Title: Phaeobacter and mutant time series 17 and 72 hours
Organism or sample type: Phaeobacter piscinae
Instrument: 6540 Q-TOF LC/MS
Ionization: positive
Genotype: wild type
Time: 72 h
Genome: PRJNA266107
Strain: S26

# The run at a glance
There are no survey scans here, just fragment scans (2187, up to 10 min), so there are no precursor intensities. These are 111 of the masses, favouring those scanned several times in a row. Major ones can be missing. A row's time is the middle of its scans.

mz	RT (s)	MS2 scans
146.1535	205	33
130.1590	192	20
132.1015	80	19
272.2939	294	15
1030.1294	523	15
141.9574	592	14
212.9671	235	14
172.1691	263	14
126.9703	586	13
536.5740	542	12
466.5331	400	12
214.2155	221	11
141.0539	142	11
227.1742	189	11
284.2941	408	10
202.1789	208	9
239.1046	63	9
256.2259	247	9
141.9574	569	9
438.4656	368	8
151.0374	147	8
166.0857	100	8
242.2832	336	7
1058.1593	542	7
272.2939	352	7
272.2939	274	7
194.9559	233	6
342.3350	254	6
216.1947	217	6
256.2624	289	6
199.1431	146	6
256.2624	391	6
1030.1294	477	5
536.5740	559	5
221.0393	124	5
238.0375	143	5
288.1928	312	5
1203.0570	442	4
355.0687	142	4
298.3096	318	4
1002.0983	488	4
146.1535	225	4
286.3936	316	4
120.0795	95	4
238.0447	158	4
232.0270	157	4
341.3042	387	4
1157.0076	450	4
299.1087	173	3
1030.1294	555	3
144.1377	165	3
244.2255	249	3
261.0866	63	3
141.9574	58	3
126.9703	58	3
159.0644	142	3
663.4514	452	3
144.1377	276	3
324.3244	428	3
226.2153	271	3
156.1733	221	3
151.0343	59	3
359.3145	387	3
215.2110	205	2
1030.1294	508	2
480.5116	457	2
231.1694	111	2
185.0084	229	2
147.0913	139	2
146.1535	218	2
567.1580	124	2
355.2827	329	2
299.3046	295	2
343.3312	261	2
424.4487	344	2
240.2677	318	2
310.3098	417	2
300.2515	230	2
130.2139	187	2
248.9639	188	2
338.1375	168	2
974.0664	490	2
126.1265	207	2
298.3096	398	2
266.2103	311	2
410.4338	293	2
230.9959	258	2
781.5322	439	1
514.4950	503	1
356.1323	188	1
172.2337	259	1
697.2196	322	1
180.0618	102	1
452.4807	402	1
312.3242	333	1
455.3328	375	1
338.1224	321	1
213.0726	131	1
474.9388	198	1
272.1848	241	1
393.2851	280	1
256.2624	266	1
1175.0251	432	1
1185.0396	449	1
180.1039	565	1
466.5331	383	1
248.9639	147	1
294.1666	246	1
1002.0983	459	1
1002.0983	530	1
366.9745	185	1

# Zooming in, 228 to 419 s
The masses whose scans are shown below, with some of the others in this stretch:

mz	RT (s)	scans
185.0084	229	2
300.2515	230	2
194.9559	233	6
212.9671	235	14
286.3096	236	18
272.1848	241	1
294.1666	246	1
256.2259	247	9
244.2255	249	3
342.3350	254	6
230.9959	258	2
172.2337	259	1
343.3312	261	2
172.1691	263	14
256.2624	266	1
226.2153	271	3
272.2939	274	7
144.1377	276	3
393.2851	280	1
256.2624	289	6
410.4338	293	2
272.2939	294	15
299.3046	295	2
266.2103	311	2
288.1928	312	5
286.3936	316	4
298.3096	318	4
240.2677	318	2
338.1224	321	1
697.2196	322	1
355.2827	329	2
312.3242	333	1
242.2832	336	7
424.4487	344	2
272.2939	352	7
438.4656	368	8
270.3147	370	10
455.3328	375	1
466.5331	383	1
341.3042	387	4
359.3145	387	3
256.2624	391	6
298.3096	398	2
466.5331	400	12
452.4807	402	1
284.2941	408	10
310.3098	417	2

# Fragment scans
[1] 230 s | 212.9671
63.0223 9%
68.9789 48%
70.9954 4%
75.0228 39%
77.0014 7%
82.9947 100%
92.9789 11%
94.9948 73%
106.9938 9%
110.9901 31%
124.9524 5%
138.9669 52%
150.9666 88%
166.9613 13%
Neutral formula C8H4O3S2 ([M+H]+); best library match Tropodithietic Acid, SMILES O=C(O)c1c(=O)cccc2ssc12.
Peaks:
- 110.9901 = C5H3OS+
- 94.9948 = C5H3S+
- 82.9947 = C4H3S+
- 68.9789 = C3HS+
- 63.0223 = C5H3+

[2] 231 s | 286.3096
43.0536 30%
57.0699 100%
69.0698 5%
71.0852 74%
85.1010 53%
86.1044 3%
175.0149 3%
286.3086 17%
The ion is C18H40NO+.
Peaks:
- 286.3086 = C18H40NO+ precursor
- 85.1010 = C6H13+
- 71.0852 = C5H11+
- 69.0698 = C5H9+
- 57.0699 = C4H9+
- 43.0536 = C3H7+

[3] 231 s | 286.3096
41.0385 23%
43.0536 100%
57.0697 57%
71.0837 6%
The ion is C18H40NO+.
Peaks:
- 57.0697 = C4H9+
- 43.0536 = C3H7+
- 41.0385 = C3H5+

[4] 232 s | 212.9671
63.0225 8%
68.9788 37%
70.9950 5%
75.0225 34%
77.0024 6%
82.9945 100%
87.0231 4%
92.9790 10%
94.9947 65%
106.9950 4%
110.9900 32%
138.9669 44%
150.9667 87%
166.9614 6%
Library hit: Tropodithietic Acid; C8H4O3S2; [M+H]+; O=C(O)c1c(=O)cccc2ssc12. No standard was run, so an isomer is possible.
Peaks:
- 110.9900 = C5H3OS+
- 94.9947 = C5H3S+
- 82.9945 = C4H3S+
- 68.9788 = C3HS+
- 63.0225 = C5H3+

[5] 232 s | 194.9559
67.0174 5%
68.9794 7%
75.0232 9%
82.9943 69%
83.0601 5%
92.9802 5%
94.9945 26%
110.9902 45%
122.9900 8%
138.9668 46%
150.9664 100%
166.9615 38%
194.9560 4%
Elutes with scan 1, and together they fit one molecule, C8H4O3S2, as [M+H]+ there and [M+H-H2O]+ here. [M+H-H2O]+ of C8H4O3S2, probably Tropodithietic Acid, O=C(O)c1c(=O)cccc2ssc12.
Peaks:
- 194.9560 = C8H3O2S2+ precursor
- 94.9945 = C5H3S+ (loss of C3O2S)
Possible structures for C8H4O3S2 [M+H-H2O]+ (probability):
- Tropodithietic Acid, O=C(O)c1c(=O)cccc2ssc12 78%
- not listed 22%

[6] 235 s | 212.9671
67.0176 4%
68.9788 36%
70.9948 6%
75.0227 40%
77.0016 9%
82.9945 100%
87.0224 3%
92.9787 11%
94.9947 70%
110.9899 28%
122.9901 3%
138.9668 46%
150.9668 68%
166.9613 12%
[M+H]+ of Tropodithietic Acid (C8H4O3S2); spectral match. C(=O)(O)c1c(=O)cccc2ssc12.
Peaks:
- 110.9899 = C5H3OS+
- 94.9947 = C5H3S+
- 82.9945 = C4H3S+
- 68.9788 = C3HS+
- 67.0176 = C4H3O+

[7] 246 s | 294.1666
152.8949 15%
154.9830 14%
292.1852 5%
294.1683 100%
The ion is C14H25NNaO4+. Another ion of the same compound would help confirm this.

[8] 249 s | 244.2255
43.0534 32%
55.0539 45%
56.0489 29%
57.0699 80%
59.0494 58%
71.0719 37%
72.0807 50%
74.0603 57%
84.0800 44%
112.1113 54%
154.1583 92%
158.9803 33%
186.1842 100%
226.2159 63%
C14H30NO2+; most likely C14H29NO2 as [M+H]+. No structure assigned.
Peaks:
- 226.2159 = C14H28NO+ (loss of H2O)
- 186.1842 = C11H24NO+ (loss of C3H6O)
- 154.1583 = C10H20N+ (loss of C4H10O2)
- 112.1113 = C7H14N+
- 84.0800 = C5H10N+
- 74.0603 = C3H8NO+
- 72.0807 = C4H10N+
- 59.0494 = C3H7O+
- 57.0699 = C4H9+
- 56.0489 = C3H6N+
- 55.0539 = C4H7+
- 43.0534 = C3H7+

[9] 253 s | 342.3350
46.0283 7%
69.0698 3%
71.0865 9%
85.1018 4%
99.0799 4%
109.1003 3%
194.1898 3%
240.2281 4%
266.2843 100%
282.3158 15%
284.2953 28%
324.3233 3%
C21H44NO2+; most likely C21H43NO2 as [M+H]+. No structure assigned.
Peaks:
- 284.2953 = C18H38NO+ (loss of C3H6O)
- 282.3158 = C19H40N+ (loss of C2H4O2)
- 266.2843 = C18H36N+ (loss of C3H8O2)
- 99.0799 = C6H11O+
- 71.0865 = C5H11+
- 46.0283 = CH4NO+

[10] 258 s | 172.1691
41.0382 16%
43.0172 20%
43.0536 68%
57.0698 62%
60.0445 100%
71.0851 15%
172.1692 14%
The ion is C10H22NO+.
Peaks:
- 172.1692 = C10H22NO+ precursor
- 71.0851 = C5H11+
- 60.0445 = C2H6NO+
- 57.0698 = C4H9+
- 43.0536 = C3H7+
- 43.0172 = C2H3O+
- 41.0382 = C3H5+

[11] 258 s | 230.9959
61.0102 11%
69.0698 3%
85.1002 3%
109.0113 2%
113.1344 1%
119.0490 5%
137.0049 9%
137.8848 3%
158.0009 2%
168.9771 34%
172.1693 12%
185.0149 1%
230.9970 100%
Tentative composition C9H11OS3+.
Peaks:
- 230.9970 = C9H11OS3+ precursor
- 168.9771 = C7H5OS2+ (loss of C2H6S)
- 137.0049 = C7H5OS+ (loss of C2H6S2)
- 119.0490 = C8H7O+
- 109.0113 = C6H5S+
- 69.0698 = C5H9+
- 61.0102 = C2H5S+
Possible structures for C9H10OS3 [M+H]+ (probability):
- 3,3-bis(methylsulfanyl)-2-thiophen-2-ylprop-2-enal, CSC(SC)=C(C=O)c1cccs1 16%
- 1,4-dithian-2-yl(thiophen-3-yl)methanone, O=C(c1ccsc1)C1CSCCS1 6%
- 1,4-dithian-2-yl(thiophen-2-yl)methanone, O=C(c1cccs1)C1CSCCS1 3%
- not listed 75%

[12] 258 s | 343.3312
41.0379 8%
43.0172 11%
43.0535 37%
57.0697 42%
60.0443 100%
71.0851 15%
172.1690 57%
The ion is C20H43N2O2+.
Peaks:
- 172.1690 = C10H22NO+
- 71.0851 = C5H11+
- 60.0443 = C2H6NO+
- 57.0697 = C4H9+
- 43.0535 = C3H7+
- 43.0172 = C2H3O+
- 41.0379 = C3H5+

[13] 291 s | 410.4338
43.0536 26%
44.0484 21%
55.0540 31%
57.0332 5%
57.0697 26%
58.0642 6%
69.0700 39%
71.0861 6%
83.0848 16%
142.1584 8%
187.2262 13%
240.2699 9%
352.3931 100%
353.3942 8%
The ion is C27H56NO+.
Peaks:
- 352.3931 = C24H50N+ (loss of C3H6O)
- 240.2699 = C16H34N+
- 142.1584 = C9H20N+
- 83.0848 = C6H11+
- 71.0861 = C5H11+
- 69.0700 = C5H9+
- 58.0642 = C3H8N+
- 57.0697 = C4H9+
- 57.0332 = C3H5O+
- 55.0540 = C4H7+
- 44.0484 = C2H6N+
- 43.0536 = C3H7+

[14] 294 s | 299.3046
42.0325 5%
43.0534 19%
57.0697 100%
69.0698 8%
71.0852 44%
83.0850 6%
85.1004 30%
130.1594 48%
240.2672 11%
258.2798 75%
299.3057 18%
The ion is C18H39N2O+.
Peaks:
- 299.3057 = C18H39N2O+ precursor
- 258.2798 = C16H36NO+ (loss of C2H3N)
- 240.2672 = C16H34N+ (loss of C2H5NO)
- 130.1594 = C8H20N+
- 85.1004 = C6H13+
- 83.0850 = C6H11+
- 71.0852 = C5H11+
- 69.0698 = C5H9+
- 57.0697 = C4H9+
- 43.0534 = C3H7+

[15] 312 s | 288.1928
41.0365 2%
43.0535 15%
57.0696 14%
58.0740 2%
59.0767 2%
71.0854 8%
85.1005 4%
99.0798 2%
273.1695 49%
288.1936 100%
The ion is C16H27NNaO2+. Another ion of the same compound would help confirm this.
Peaks:
- 288.1936 = C16H27NNaO2+ precursor
- 273.1695 = C15H24NNaO2+•
- 85.1005 = C6H13+
- 71.0854 = C5H11+
- 57.0696 = C4H9+
- 43.0535 = C3H7+

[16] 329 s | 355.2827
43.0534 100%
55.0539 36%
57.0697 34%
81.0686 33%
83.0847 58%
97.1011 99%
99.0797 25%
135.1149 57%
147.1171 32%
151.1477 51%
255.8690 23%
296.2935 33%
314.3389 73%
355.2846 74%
The ion is C21H39O4+.
Peaks:
- 355.2846 = C21H39O4+ precursor
- 151.1477 = C11H19+
- 147.1171 = C11H15+
- 99.0797 = C6H11O+
- 97.1011 = C7H13+
- 83.0847 = C6H11+
- 57.0697 = C4H9+
- 55.0539 = C4H7+
- 43.0534 = C3H7+

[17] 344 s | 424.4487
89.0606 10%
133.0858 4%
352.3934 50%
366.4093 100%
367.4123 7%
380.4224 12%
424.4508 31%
The ion is C28H58NO+.
Peaks:
- 424.4508 = C28H58NO+ precursor
- 380.4224 = C26H54N+ (loss of C2H4O)
- 366.4093 = C25H52N+ (loss of C3H6O)
- 352.3934 = C24H50N+ (loss of C4H8O)

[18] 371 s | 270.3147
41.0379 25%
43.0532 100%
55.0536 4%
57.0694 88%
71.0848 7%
The ion is C18H40N+. Likely class: Organonitrogen compounds. A better scan would help confirm this.
Peaks:
- 71.0848 = C5H11+
- 57.0694 = C4H9+
- 43.0532 = C3H7+
- 41.0379 = C3H5+

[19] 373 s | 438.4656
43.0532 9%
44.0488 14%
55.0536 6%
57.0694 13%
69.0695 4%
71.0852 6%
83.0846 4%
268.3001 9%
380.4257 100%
The ion is C29H60NO+.
Peaks:
- 380.4257 = C26H54N+ (loss of C3H6O)
- 268.3001 = C18H38N+
- 71.0852 = C5H11+
- 69.0695 = C5H9+
- 57.0694 = C4H9+
- 55.0536 = C4H7+
- 44.0488 = C2H6N+
- 43.0532 = C3H7+

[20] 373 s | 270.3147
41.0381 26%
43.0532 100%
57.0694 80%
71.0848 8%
The ion is C18H40N+. Likely class: Organonitrogen compounds. A better scan would help confirm this.
Peaks:
- 71.0848 = C5H11+
- 57.0694 = C4H9+
- 43.0532 = C3H7+
- 41.0381 = C3H5+

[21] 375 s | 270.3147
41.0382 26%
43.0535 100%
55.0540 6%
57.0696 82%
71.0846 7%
The ion is C18H40N+. A better scan would help confirm this.
Peaks:
- 71.0846 = C5H11+
- 57.0696 = C4H9+
- 55.0540 = C4H7+
- 43.0535 = C3H7+
- 41.0382 = C3H5+

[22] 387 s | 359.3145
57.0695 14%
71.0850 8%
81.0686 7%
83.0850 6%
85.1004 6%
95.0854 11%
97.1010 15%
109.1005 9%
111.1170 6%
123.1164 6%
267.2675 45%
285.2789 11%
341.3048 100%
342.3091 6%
Lipid MG 18:0 (C21H42O4, [M+H]+), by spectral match.
Peaks:
- 341.3048 = C21H41O3+ (loss of H2O)
- 285.2789 = C18H37O2+ (loss of C3H6O2)
- 267.2675 = C18H35O+ (loss of C3H8O3)
- 123.1164 = C9H15+
- 111.1170 = C8H15+
- 109.1005 = C8H13+
- 97.1010 = C7H13+
- 95.0854 = C7H11+
- 85.1004 = C6H13+
- 83.0850 = C6H11+
- 71.0850 = C5H11+
- 57.0695 = C4H9+

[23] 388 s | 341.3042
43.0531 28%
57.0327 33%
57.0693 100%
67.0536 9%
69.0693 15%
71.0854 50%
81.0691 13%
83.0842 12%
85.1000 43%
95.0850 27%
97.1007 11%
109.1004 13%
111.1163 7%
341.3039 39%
Comes out with scan 22, and together they fit one molecule, C21H42O4, as [M+H]+ there and [M+H-H2O]+ here. The ion is then C21H41O3+.
Peaks:
- 341.3039 = C21H41O3+ precursor
- 111.1163 = C8H15+
- 109.1004 = C8H13+
- 97.1007 = C7H13+
- 95.0850 = C7H11+
- 85.1000 = C6H13+
- 81.0691 = C6H9+
- 71.0854 = C5H11+
- 69.0693 = C5H9+
- 67.0536 = C5H7+
- 57.0693 = C4H9+
- 57.0327 = C3H5O+
- 43.0531 = C3H7+

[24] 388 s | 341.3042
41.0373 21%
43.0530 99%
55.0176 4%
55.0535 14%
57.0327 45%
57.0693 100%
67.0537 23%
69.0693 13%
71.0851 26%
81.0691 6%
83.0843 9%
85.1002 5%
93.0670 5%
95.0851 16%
Appears at about the same time as scan 22, and together they fit one molecule, C21H42O4, as [M+H]+ there and [M+H-H2O]+ here. So this ion is probably C21H41O3+.
Peaks:
- 95.0851 = C7H11+
- 85.1002 = C6H13+
- 83.0843 = C6H11+
- 81.0691 = C6H9+
- 71.0851 = C5H11+
- 69.0693 = C5H9+
- 67.0537 = C5H7+
- 57.0693 = C4H9+
- 57.0327 = C3H5O+
- 55.0535 = C4H7+
Possible structures for C21H40O3 [M+H]+ (probability):
- Glycidyl stearate, CCCCCCCCCCCCCCCCCC(=O)OCC1CO1 33%
- oxiran-2-ylmethyl 16-methylheptadecanoate, CC(C)CCCCCCCCCCCCCCC(=O)OCC1CO1 4%
- oxiran-2-ylmethyl 2-octyldecanoate, CCCCCCCCC(CCCCCCCC)C(=O)OCC1CO1 4%
- not listed 59%

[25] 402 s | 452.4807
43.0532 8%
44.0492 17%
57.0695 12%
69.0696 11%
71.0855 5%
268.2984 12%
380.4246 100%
The ion is C30H62NO+.
Peaks:
- 380.4246 = C26H54N+ (loss of C4H8O)
- 268.2984 = C18H38N+
- 71.0855 = C5H11+
- 69.0696 = C5H9+
- 57.0695 = C4H9+
- 44.0492 = C2H6N+
- 43.0532 = C3H7+

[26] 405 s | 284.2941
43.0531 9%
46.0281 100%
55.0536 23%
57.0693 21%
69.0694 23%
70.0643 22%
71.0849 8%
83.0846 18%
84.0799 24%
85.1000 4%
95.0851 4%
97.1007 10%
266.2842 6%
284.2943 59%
Tentative composition C18H38NO+. A better scan would help confirm this.
Peaks:
- 284.2943 = C18H38NO+ precursor
- 266.2842 = C18H36N+ (loss of H2O)
- 97.1007 = C7H13+
- 95.0851 = C7H11+
- 84.0799 = C5H10N+
- 83.0846 = C6H11+
- 71.0849 = C5H11+
- 70.0643 = C4H8N+
- 69.0694 = C5H9+
- 57.0693 = C4H9+
- 55.0536 = C4H7+
- 46.0281 = CH4NO+
- 43.0531 = C3H7+
Possible structures for C18H37NO [M+H]+ (probability):
- Dodecanamide, N-hexyl-, CCCCCCCCCCCC(=O)NCCCCCC 26%
- N-hexadecylacetamide, CCCCCCCCCCCCCCCCNC(C)=O 3%
- not listed 71%

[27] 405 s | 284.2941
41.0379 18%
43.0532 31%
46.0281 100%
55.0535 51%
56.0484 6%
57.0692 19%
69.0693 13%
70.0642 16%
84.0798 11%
Tentative composition C18H38NO+. A better scan would help confirm this.
Peaks:
- 84.0798 = C5H10N+
- 70.0642 = C4H8N+
- 69.0693 = C5H9+
- 57.0692 = C4H9+
- 56.0484 = C3H6N+
- 55.0535 = C4H7+
- 46.0281 = CH4NO+
- 43.0532 = C3H7+
- 41.0379 = C3H5+
Possible structures for C18H37NO [M+H]+ (probability):
- Dodecanamide, N-hexyl-, CCCCCCCCCCCC(=O)NCCCCCC 26%
- N-hexadecylacetamide, CCCCCCCCCCCCCCCCNC(C)=O 3%
- not listed 71%

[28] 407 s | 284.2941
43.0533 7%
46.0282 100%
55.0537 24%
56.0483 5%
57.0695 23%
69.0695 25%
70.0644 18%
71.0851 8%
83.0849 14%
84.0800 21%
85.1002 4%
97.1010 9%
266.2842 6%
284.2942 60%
The ion is C18H38NO+. A better scan would help confirm this.
Peaks:
- 284.2942 = C18H38NO+ precursor
- 266.2842 = C18H36N+ (loss of H2O)
- 97.1010 = C7H13+
- 85.1002 = C6H13+
- 84.0800 = C5H10N+
- 83.0849 = C6H11+
- 71.0851 = C5H11+
- 70.0644 = C4H8N+
- 69.0695 = C5H9+
- 57.0695 = C4H9+
- 56.0483 = C3H6N+
- 55.0537 = C4H7+
- 46.0282 = CH4NO+
- 43.0533 = C3H7+
Possible structures for C18H37NO [M+H]+ (probability):
- Dodecanamide, N-hexyl-, CCCCCCCCCCCC(=O)NCCCCCC 30%
- N-hexadecylacetamide, CCCCCCCCCCCCCCCCNC(C)=O 3%
- not listed 67%

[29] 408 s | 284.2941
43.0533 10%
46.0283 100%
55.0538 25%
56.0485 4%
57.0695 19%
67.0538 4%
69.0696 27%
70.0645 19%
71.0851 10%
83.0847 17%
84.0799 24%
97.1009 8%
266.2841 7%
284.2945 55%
C18H38NO+; most likely C18H37NO as [M+H]+. No structure assigned. A better scan would help confirm this.
Peaks:
- 284.2945 = C18H38NO+ precursor
- 266.2841 = C18H36N+ (loss of H2O)
- 97.1009 = C7H13+
- 84.0799 = C5H10N+
- 83.0847 = C6H11+
- 71.0851 = C5H11+
- 70.0645 = C4H8N+
- 69.0696 = C5H9+
- 67.0538 = C5H7+
- 57.0695 = C4H9+
- 56.0485 = C3H6N+
- 55.0538 = C4H7+
- 46.0283 = CH4NO+
- 43.0533 = C3H7+
Possible structures for C18H37NO [M+H]+ (probability):
- Dodecanamide, N-hexyl-, CCCCCCCCCCCC(=O)NCCCCCC 30%
- N-hexadecylacetamide, CCCCCCCCCCCCCCCCNC(C)=O 3%
- not listed 67%

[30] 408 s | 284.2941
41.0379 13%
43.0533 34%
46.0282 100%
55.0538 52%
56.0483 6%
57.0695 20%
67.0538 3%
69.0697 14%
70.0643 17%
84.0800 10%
C18H38NO+; most likely C18H37NO as [M+H]+. No structure assigned. A better scan would help confirm this.
Peaks:
- 84.0800 = C5H10N+
- 70.0643 = C4H8N+
- 69.0697 = C5H9+
- 57.0695 = C4H9+
- 56.0483 = C3H6N+
- 55.0538 = C4H7+
- 46.0282 = CH4NO+
- 43.0533 = C3H7+
- 41.0379 = C3H5+
Possible structures for C18H37NO [M+H]+ (probability):
- Dodecanamide, N-hexyl-, CCCCCCCCCCCC(=O)NCCCCCC 30%
- N-hexadecylacetamide, CCCCCCCCCCCCCCCCNC(C)=O 3%
- not listed 67%

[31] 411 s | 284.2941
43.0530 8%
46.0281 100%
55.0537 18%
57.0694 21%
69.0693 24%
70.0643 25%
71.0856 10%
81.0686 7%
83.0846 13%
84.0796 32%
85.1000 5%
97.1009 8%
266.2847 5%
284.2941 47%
C18H38NO+; most likely C18H37NO as [M+H]+. No structure assigned. A better scan would help confirm this.
Peaks:
- 284.2941 = C18H38NO+ precursor
- 266.2847 = C18H36N+ (loss of H2O)
- 97.1009 = C7H13+
- 85.1000 = C6H13+
- 84.0796 = C5H10N+
- 83.0846 = C6H11+
- 71.0856 = C5H11+
- 70.0643 = C4H8N+
- 69.0693 = C5H9+
- 57.0694 = C4H9+
- 55.0537 = C4H7+
- 46.0281 = CH4NO+
Possible structures for C18H37NO [M+H]+ (probability):
- Dodecanamide, N-hexyl-, CCCCCCCCCCCC(=O)NCCCCCC 33%
- N-hexadecylacetamide, CCCCCCCCCCCCCCCCNC(C)=O 4%
- not listed 63%

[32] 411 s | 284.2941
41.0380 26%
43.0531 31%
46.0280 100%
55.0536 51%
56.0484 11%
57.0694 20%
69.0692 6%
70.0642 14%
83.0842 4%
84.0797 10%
C18H38NO+; most likely C18H37NO as [M+H]+. No structure assigned. A better scan would help confirm this.
Peaks:
- 84.0797 = C5H10N+
- 70.0642 = C4H8N+
- 69.0692 = C5H9+
- 57.0694 = C4H9+
- 56.0484 = C3H6N+
- 55.0536 = C4H7+
- 46.0280 = CH4NO+
- 43.0531 = C3H7+
- 41.0380 = C3H5+
Possible structures for C18H37NO [M+H]+ (probability):
- Dodecanamide, N-hexyl-, CCCCCCCCCCCC(=O)NCCCCCC 33%
- N-hexadecylacetamide, CCCCCCCCCCCCCCCCNC(C)=O 4%
- not listed 63%

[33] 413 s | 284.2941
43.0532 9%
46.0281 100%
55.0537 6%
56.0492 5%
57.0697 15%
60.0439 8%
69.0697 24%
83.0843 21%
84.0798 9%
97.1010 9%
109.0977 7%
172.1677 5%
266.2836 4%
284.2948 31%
C18H38NO+; most likely C18H37NO as [M+H]+. No structure assigned. A better scan would help confirm this.
Peaks:
- 284.2948 = C18H38NO+ precursor
- 97.1010 = C7H13+
- 84.0798 = C5H10N+
- 83.0843 = C6H11+
- 69.0697 = C5H9+
- 60.0439 = C2H6NO+
- 57.0697 = C4H9+
- 56.0492 = C3H6N+
- 55.0537 = C4H7+
- 46.0281 = CH4NO+
- 43.0532 = C3H7+
Possible structures for C18H37NO [M+H]+ (probability):
- Dodecanamide, N-hexyl-, CCCCCCCCCCCC(=O)NCCCCCC 33%
- N-hexadecylacetamide, CCCCCCCCCCCCCCCCNC(C)=O 4%
- not listed 63%

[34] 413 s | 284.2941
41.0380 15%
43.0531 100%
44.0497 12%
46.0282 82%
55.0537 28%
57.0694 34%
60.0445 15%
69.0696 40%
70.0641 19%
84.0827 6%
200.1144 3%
C18H38NO+; most likely C18H37NO as [M+H]+. No structure assigned. A better scan would help confirm this.
Peaks:
- 70.0641 = C4H8N+
- 69.0696 = C5H9+
- 60.0445 = C2H6NO+
- 57.0694 = C4H9+
- 55.0537 = C4H7+
- 46.0282 = CH4NO+
- 44.0497 = C2H6N+
- 43.0531 = C3H7+
- 41.0380 = C3H5+
Possible structures for C18H37NO [M+H]+ (probability):
- Dodecanamide, N-hexyl-, CCCCCCCCCCCC(=O)NCCCCCC 33%
- N-hexadecylacetamide, CCCCCCCCCCCCCCCCNC(C)=O 4%
- not listed 63%

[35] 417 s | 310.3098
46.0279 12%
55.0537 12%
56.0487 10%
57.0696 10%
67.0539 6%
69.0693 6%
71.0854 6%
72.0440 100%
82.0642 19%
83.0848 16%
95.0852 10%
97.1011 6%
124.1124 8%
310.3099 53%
C20H40NO+; most likely C20H39NO as [M+H]+. No structure assigned.
Peaks:
- 310.3099 = C20H40NO+ precursor
- 124.1124 = C8H14N+
- 97.1011 = C7H13+
- 95.0852 = C7H11+
- 83.0848 = C6H11+
- 82.0642 = C5H8N+
- 72.0440 = C3H6NO+
- 71.0854 = C5H11+
- 69.0693 = C5H9+
- 67.0539 = C5H7+
- 57.0696 = C4H9+
- 56.0487 = C3H6N+
- 55.0537 = C4H7+
- 46.0279 = CH4NO+
Possible structures for C20H39NO [M+H]+ (probability):
- CCCCCCCCCCCCCCCCCC=CC=NO (in silico) 9%
- CC(=CC=NO)CCCC(C)CCCC(C)CCCC(C)C 9%
- not listed 82%

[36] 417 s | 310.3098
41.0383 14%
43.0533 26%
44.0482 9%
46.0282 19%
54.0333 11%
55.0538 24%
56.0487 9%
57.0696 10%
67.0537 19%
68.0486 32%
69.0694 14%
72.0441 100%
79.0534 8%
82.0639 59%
C20H40NO+; most likely C20H39NO as [M+H]+. No structure assigned. A better scan would help confirm this.
Peaks:
- 82.0639 = C5H8N+
- 79.0534 = C6H7+
- 72.0441 = C3H6NO+
- 69.0694 = C5H9+
- 68.0486 = C4H6N+
- 67.0537 = C5H7+
- 57.0696 = C4H9+
- 56.0487 = C3H6N+
- 55.0538 = C4H7+
- 54.0333 = C3H4N+
- 46.0282 = CH4NO+
- 43.0533 = C3H7+
- 41.0383 = C3H5+
Possible structures for C20H39NO [M+H]+ (probability):
- CCCCCCCCCCCCCCCCCC=CC=NO (in silico) 8%
- CC(=CC=NO)CCCC(C)CCCC(C)CCCC(C)C 8%
- not listed 84%

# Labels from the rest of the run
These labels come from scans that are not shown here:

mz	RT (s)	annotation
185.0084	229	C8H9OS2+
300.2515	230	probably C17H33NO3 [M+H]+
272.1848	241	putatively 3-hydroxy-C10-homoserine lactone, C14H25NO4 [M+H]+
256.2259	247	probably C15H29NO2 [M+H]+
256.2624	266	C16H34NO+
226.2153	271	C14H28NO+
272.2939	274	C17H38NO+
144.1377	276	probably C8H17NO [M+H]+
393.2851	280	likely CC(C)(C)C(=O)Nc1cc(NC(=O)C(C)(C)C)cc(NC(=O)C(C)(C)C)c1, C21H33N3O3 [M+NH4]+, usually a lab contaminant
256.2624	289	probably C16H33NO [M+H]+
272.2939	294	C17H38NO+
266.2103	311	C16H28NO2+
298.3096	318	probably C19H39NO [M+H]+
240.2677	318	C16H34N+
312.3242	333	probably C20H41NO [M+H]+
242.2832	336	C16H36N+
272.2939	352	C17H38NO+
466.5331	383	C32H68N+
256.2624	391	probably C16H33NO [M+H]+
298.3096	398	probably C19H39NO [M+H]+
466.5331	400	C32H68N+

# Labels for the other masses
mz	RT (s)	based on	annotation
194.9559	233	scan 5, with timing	probably [M+H-H2O]+ of the molecule that gives 212.9671 (putatively Tropodithietic Acid)
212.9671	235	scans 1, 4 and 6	putatively Tropodithietic Acid, C8H4O3S2 [M+H]+
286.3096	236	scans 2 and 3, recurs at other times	C18H40NO+ (perhaps background, or a peak's tail)
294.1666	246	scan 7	probably C14H25NNaO4+
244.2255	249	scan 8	probably C14H29NO2 [M+H]+
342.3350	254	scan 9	probably C21H43NO2 [M+H]+
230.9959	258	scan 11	tentatively C9H11OS3+
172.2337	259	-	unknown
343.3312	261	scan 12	C20H43N2O2+
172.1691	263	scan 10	C10H22NO+
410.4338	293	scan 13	C27H56NO+
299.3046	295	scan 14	C18H39N2O+
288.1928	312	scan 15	probably C16H27NNaO2+
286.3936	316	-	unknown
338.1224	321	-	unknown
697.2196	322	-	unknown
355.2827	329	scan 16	C21H39O4+
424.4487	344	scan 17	C28H58NO+
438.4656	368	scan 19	C29H60NO+
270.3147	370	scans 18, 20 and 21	probably C18H40N+
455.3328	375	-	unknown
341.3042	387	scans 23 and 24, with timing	probably [M+H-H2O]+ of the molecule that gives 359.3145 (putatively MG 18:0)
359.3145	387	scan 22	putatively MG 18:0, C21H42O4 [M+H]+
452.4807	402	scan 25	C30H62NO+
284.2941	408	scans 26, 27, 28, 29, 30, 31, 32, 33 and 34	probably C18H37NO [M+H]+
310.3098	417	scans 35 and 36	probably C20H39NO [M+H]+

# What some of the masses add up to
- At 235 s, 2 masses probably come from one molecule, putatively Tropodithietic Acid (C8H4O3S2): 212.9671 [M+H]+ and 194.9559 [M+H-H2O]+.
- At 387 s, 2 masses probably come from one molecule, putatively MG 18:0 (C21H42O4): 359.3145 [M+H]+ and 341.3042 [M+H-H2O]+.